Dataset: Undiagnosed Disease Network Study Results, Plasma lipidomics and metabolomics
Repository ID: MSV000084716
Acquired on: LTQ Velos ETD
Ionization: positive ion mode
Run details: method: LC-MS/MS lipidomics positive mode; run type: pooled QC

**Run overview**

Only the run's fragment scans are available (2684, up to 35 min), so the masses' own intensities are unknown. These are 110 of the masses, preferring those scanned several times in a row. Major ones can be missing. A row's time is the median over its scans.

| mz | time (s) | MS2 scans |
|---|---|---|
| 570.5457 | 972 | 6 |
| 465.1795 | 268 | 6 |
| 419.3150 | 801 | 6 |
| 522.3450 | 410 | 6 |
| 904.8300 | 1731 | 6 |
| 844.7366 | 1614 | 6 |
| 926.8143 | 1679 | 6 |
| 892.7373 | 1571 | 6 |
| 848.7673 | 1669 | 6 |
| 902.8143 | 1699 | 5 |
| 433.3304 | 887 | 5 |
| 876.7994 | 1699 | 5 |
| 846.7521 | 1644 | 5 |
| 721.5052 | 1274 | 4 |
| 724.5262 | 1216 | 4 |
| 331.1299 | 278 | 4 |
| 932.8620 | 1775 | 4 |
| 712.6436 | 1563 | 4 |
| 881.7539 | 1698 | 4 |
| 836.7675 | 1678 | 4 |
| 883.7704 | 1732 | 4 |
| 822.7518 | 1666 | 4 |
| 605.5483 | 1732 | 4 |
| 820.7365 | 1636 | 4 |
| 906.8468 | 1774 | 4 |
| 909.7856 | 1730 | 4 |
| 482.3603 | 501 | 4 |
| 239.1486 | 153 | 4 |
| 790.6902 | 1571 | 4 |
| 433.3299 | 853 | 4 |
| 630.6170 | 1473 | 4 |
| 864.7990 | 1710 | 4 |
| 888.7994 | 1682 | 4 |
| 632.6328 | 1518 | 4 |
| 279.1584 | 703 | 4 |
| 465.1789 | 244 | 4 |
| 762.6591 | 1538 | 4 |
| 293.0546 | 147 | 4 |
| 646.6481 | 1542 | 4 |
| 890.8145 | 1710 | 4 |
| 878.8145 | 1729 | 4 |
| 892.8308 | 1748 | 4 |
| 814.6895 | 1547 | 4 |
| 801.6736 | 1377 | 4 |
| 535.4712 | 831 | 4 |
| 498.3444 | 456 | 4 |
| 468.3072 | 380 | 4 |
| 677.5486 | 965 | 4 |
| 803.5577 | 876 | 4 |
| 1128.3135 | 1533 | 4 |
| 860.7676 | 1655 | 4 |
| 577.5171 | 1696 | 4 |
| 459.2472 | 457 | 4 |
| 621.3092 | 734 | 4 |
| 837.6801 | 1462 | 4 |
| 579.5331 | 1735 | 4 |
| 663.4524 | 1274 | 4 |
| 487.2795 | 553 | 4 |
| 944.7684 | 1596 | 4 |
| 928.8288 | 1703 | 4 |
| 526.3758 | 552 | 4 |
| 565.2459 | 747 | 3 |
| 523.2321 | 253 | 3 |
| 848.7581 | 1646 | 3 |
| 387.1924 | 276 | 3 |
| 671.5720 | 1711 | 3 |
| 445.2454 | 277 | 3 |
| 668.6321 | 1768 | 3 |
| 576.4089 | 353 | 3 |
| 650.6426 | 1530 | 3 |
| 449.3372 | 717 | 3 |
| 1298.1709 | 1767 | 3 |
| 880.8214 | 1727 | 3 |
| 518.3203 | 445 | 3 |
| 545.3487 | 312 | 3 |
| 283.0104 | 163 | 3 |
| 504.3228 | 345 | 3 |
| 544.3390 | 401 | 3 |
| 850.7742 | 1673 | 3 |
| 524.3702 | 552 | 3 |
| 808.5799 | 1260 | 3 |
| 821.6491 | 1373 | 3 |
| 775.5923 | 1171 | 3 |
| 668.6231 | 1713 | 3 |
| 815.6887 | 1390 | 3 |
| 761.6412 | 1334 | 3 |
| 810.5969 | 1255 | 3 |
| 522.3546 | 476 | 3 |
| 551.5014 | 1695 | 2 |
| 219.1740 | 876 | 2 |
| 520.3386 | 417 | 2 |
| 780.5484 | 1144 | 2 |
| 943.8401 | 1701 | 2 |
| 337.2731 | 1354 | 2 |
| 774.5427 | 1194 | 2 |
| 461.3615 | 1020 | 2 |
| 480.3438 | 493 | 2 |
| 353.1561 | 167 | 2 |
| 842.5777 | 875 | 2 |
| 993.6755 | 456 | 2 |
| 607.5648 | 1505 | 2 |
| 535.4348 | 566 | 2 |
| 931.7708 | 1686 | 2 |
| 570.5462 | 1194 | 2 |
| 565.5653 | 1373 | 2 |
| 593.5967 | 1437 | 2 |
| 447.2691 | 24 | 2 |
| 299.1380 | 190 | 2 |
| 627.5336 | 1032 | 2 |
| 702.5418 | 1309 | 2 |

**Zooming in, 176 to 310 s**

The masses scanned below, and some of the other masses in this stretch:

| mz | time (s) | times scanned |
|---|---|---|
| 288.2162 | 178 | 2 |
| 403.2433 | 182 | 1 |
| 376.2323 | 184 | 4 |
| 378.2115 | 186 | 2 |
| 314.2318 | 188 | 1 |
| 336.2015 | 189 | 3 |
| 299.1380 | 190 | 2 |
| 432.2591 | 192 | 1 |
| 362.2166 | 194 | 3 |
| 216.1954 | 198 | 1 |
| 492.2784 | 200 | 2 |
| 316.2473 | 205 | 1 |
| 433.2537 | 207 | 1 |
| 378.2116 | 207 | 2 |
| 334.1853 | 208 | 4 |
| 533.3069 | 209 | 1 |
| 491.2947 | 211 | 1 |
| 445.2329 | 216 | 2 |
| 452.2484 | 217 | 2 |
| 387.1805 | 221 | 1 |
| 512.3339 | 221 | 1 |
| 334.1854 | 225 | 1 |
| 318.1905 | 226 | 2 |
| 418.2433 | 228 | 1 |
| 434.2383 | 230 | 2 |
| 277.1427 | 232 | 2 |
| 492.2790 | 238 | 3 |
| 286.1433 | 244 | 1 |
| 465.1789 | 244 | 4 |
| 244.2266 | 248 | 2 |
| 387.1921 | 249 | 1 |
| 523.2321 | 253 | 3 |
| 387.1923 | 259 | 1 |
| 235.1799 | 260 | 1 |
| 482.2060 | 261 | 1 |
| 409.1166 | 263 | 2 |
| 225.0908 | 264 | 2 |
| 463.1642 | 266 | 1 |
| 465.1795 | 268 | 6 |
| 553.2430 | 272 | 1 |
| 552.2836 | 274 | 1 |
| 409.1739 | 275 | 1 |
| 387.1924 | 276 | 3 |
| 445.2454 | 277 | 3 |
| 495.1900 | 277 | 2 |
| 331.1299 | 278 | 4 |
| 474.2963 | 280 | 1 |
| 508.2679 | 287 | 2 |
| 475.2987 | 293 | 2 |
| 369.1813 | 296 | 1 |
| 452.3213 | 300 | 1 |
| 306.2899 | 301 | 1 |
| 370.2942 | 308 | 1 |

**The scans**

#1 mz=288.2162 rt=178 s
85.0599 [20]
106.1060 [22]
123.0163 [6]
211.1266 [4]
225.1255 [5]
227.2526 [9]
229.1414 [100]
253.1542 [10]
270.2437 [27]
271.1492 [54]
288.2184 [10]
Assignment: Tentative composition C15H30NO4+. A better scan would help confirm this. Much of the strong signal is not assigned to this ion.

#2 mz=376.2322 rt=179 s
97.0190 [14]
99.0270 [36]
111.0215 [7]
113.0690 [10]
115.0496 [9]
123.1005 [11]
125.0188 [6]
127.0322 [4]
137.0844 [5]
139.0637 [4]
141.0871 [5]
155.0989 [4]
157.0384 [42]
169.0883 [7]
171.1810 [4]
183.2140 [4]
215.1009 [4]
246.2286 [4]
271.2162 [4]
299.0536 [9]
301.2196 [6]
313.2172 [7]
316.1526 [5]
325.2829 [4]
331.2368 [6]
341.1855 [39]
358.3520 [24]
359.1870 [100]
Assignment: Tentative composition C18H34NO7+. Another ion of the same compound would help confirm this. Much of the strong signal is not assigned to this ion.

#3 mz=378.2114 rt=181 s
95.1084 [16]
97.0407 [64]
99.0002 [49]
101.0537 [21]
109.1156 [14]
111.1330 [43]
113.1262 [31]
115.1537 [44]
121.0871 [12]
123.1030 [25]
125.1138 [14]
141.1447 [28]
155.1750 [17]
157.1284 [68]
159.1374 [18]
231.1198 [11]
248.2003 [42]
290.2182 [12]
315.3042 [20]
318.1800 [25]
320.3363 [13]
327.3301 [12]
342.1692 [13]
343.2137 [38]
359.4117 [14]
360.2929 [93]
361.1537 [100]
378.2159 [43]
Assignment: Tentative composition C17H32NO8+. A better scan would help confirm this. Much of the strong signal is not assigned to this ion.

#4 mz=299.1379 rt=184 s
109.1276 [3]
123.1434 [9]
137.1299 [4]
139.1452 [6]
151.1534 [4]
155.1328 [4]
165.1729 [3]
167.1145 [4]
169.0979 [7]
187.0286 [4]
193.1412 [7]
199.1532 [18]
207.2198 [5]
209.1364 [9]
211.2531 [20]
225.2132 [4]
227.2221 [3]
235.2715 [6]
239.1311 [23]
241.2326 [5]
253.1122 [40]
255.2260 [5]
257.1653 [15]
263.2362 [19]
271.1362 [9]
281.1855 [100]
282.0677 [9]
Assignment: Tentative composition C17H19N2O3+. A better scan would help confirm this.

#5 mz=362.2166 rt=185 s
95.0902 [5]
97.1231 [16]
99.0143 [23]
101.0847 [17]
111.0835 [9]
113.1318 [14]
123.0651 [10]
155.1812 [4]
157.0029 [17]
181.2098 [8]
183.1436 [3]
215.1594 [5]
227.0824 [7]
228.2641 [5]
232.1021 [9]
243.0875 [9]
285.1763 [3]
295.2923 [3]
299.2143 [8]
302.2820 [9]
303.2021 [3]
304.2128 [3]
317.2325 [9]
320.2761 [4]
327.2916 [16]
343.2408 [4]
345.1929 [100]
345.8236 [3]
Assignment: Composition C17H32NO7+; not identified further. A better scan would help confirm this.

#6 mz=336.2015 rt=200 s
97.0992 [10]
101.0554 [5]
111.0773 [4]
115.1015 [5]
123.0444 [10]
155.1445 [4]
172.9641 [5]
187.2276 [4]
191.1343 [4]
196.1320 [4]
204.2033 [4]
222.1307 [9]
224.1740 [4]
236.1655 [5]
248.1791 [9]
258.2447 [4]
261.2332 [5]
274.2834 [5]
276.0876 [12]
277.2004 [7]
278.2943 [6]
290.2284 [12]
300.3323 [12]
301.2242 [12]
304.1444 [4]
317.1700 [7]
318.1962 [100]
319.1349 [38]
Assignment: Tentative composition C15H30NO7+. A better scan would help confirm this. Much of the strong signal is not assigned to this ion.

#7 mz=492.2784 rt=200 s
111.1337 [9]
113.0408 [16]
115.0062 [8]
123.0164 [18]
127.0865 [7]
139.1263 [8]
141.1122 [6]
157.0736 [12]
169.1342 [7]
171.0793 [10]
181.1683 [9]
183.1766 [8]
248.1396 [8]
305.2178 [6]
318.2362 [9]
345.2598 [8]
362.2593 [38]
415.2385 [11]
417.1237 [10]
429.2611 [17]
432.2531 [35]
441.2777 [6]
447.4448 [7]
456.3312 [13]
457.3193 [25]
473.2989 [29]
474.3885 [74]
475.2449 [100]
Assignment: Composition C23H42NO10+; not identified further. A better scan would help confirm this.

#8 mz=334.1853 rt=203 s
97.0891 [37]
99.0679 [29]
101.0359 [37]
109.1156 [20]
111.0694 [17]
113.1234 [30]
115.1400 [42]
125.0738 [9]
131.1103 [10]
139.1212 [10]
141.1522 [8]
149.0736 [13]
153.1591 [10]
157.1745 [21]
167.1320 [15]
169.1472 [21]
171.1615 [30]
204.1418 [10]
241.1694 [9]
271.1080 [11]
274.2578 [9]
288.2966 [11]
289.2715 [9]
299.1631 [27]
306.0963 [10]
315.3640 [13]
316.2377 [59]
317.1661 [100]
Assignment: Composition C15H28NO7+; not identified further. A better scan would help confirm this. Much of the strong signal is not assigned to this ion.

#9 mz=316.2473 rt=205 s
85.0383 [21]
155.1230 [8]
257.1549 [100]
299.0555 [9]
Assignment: Tentative composition C17H34NO4+. Much of the strong signal is not assigned to this ion.

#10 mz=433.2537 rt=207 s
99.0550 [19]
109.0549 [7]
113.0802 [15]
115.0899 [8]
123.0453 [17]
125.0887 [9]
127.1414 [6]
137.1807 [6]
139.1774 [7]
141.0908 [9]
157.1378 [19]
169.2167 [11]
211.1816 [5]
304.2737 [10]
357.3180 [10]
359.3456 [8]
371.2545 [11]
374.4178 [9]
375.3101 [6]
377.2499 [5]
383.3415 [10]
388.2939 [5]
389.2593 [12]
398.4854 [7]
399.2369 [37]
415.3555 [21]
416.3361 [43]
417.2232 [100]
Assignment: Small ions: 141.0908 C8H13O2+, 99.0550 C4H7N2O+. No confident formula. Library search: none.

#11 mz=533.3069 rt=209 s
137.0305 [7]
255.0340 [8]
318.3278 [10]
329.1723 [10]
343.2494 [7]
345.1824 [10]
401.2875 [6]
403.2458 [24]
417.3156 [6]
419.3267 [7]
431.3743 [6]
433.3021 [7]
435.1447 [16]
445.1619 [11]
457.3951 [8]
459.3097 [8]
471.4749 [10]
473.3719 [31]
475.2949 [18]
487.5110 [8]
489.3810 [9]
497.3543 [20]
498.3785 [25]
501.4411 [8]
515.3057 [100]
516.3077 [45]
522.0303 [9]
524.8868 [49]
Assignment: Tentative composition C28H46NaO8+. Much of the strong signal is not assigned to this ion.

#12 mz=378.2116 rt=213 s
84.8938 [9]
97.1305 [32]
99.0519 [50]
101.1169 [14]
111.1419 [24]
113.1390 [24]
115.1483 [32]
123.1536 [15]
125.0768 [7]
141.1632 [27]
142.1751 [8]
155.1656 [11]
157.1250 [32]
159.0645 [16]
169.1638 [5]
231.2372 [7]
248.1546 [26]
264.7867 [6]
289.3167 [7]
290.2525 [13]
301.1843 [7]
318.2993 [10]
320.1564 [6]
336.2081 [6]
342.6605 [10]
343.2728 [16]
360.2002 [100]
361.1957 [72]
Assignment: Losses from the precursor: H2O to 360.2002. Small ions: 141.1632 C10H21+, 115.1483 C8H19+. No confident formula. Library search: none.

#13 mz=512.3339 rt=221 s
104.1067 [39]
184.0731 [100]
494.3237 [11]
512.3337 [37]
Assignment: Tentatively the lipid LPC 16:0;O (C24H50NO8P, [M+H]+).
Fragment ions:
- 512.3337: precursor
- 494.3237: C24H49NO7P+ (loss of H2O)
- 184.0731: C5H15NO4P+
- 104.1067: C5H14NO+

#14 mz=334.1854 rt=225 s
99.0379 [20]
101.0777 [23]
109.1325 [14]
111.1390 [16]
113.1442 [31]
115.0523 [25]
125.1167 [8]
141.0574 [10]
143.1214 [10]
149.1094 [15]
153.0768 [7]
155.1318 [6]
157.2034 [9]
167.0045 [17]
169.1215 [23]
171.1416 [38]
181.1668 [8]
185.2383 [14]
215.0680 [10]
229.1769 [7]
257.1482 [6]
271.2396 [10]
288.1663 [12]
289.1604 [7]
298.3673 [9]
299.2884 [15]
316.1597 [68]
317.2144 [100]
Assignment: Composition C15H28NO7+; not identified further. A better scan would help confirm this. Much of the strong signal is not assigned to this ion.

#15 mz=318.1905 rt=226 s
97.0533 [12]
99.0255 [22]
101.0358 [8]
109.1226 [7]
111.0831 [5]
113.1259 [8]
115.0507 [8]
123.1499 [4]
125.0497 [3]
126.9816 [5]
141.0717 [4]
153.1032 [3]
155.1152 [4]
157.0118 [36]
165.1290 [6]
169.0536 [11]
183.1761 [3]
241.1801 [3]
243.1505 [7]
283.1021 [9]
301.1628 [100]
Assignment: Tentative composition C15H28NO6+. A better scan would help confirm this.
Fragment ions:
- 301.1628: C15H25O6+ (loss of NH3)

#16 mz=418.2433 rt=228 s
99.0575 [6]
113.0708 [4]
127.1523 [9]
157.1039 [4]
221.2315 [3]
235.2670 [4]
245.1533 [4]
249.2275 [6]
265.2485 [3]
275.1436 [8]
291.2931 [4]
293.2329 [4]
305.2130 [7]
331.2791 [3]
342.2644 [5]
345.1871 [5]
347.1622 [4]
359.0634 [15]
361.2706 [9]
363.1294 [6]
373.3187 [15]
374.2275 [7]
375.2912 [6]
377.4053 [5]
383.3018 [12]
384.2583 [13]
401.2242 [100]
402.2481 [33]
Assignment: Tentative composition C20H36NO8+. A better scan would help confirm this. Much of the strong signal is not assigned to this ion.

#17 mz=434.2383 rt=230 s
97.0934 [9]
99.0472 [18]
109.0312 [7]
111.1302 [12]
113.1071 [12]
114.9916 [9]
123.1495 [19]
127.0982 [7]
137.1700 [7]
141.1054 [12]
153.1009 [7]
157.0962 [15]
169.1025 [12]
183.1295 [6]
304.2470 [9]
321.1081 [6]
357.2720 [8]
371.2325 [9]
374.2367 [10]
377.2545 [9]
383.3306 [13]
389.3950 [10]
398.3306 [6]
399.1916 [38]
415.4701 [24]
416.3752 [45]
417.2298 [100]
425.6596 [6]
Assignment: Tentative composition C20H36NO9+. A better scan would help confirm this. Much of the strong signal is not assigned to this ion.

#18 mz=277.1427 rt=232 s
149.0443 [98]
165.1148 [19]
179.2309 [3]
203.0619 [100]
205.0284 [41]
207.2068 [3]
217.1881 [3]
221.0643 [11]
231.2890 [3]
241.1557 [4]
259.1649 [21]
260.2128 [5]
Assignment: Reads as siloxane background ion.

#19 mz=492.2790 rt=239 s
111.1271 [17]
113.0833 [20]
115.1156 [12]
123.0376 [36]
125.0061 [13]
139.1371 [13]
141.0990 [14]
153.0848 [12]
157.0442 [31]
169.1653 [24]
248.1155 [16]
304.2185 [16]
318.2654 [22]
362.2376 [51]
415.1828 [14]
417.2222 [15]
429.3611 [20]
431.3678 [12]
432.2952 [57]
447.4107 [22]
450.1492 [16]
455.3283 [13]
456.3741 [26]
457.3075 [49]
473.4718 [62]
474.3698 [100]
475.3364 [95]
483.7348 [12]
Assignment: Composition C23H42NO10+; not identified further. A better scan would help confirm this. Much of the strong signal is not assigned to this ion.

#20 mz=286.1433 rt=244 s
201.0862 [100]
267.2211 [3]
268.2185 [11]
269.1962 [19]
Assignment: Tentative composition C17H20NO3+. A better scan would help confirm this. Much of the strong signal is not assigned to this ion.

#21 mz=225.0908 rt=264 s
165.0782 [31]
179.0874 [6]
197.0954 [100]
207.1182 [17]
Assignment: Composition C15H13O2+; not identified further.
Possible structures (probability):
- Fenoprofen, CC(C(=O)O)c1cccc(Oc2ccccc2)c1 as [M+H-H2O]+: 0.23
- O=C1C2C=CC=CC1C1OC2c2ccccc21 as [M+H]+: 0.05
- 3-ethylidene-7-methylbenzo[g][1]benzofuran-2-one, CC=C1C(=O)Oc2c1ccc1cc(C)ccc21 as [M+H]+: 0.04
- something else: 0.68
Fragment ions:
- 197.0954: C14H13O+ (loss of CO)

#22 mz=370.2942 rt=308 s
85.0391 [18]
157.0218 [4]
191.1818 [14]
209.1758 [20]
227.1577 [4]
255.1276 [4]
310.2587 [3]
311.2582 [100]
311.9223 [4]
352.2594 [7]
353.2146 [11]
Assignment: Composition C21H40NO4+; not identified further.
Fragment ions:
- 311.2582: C19H35O3+ (loss of C2H5NO)

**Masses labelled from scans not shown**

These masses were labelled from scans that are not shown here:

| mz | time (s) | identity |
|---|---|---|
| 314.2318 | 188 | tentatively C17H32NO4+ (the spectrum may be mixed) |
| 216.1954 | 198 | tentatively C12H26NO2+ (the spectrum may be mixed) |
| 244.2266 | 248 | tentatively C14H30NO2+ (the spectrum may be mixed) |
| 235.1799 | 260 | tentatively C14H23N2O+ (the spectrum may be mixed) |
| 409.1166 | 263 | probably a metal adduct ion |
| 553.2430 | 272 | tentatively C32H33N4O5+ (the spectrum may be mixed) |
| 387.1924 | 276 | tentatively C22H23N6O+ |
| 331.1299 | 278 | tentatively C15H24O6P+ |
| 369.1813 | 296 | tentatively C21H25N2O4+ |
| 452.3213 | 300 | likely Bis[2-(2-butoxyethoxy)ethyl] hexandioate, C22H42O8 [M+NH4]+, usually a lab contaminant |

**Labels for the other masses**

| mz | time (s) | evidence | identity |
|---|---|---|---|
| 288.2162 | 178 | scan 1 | tentatively C15H30NO4+ (the spectrum may be mixed) |
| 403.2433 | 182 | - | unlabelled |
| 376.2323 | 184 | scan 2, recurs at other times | tentatively C18H34NO7+ (the spectrum may be mixed) (perhaps background, or a peak's tail) |
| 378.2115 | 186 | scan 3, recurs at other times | tentatively C17H32NO8+ (the spectrum may be mixed) (perhaps background, or a peak's tail) |
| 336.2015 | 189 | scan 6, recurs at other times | tentatively C15H30NO7+ (the spectrum may be mixed) (perhaps background, or a peak's tail) |
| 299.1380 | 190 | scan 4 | tentatively C17H19N2O3+ |
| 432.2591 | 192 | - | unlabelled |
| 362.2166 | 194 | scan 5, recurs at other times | probably C17H32NO7+ (perhaps background, or a peak's tail) |
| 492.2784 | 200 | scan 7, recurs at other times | probably C23H42NO10+ (perhaps background, or a peak's tail) |
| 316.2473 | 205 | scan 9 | tentatively C17H34NO4+ (the spectrum may be mixed) |
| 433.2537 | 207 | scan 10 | unlabelled |
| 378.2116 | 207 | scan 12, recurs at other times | unlabelled (perhaps background, or a peak's tail) |
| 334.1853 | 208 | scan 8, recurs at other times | probably C15H28NO7+ (the spectrum may be mixed) (perhaps background, or a peak's tail) |
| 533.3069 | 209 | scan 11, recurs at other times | tentatively C28H46NaO8+ (the spectrum may be mixed) (perhaps background, or a peak's tail) |
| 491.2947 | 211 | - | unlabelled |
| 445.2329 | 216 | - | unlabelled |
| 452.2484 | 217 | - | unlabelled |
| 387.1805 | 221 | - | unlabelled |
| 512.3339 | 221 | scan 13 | tentatively LPC 16:0;O, C24H50NO8P [M+H]+ |
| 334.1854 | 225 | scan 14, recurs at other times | probably C15H28NO7+ (the spectrum may be mixed) (perhaps background, or a peak's tail) |
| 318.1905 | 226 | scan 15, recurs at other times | tentatively C15H28NO6+ (perhaps background, or a peak's tail) |
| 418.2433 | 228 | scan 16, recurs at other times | tentatively C20H36NO8+ (the spectrum may be mixed) (perhaps background, or a peak's tail) |
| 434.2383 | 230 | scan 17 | tentatively C20H36NO9+ (the spectrum may be mixed) |
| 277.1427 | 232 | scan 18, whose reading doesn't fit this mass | unlabelled |
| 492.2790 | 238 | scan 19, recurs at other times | probably C23H42NO10+ (the spectrum may be mixed) (perhaps background, or a peak's tail) |
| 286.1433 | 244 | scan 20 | tentatively C17H20NO3+ (the spectrum may be mixed) |
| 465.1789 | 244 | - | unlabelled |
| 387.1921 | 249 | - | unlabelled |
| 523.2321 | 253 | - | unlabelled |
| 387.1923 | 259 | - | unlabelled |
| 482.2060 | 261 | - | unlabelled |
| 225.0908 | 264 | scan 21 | C15H13O2+ |
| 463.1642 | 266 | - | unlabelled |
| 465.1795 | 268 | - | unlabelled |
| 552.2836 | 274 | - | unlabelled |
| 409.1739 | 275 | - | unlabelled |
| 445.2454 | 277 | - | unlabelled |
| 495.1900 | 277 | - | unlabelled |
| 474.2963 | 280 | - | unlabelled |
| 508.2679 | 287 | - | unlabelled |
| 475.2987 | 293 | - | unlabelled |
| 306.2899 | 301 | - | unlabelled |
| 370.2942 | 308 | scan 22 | C21H40NO4+ |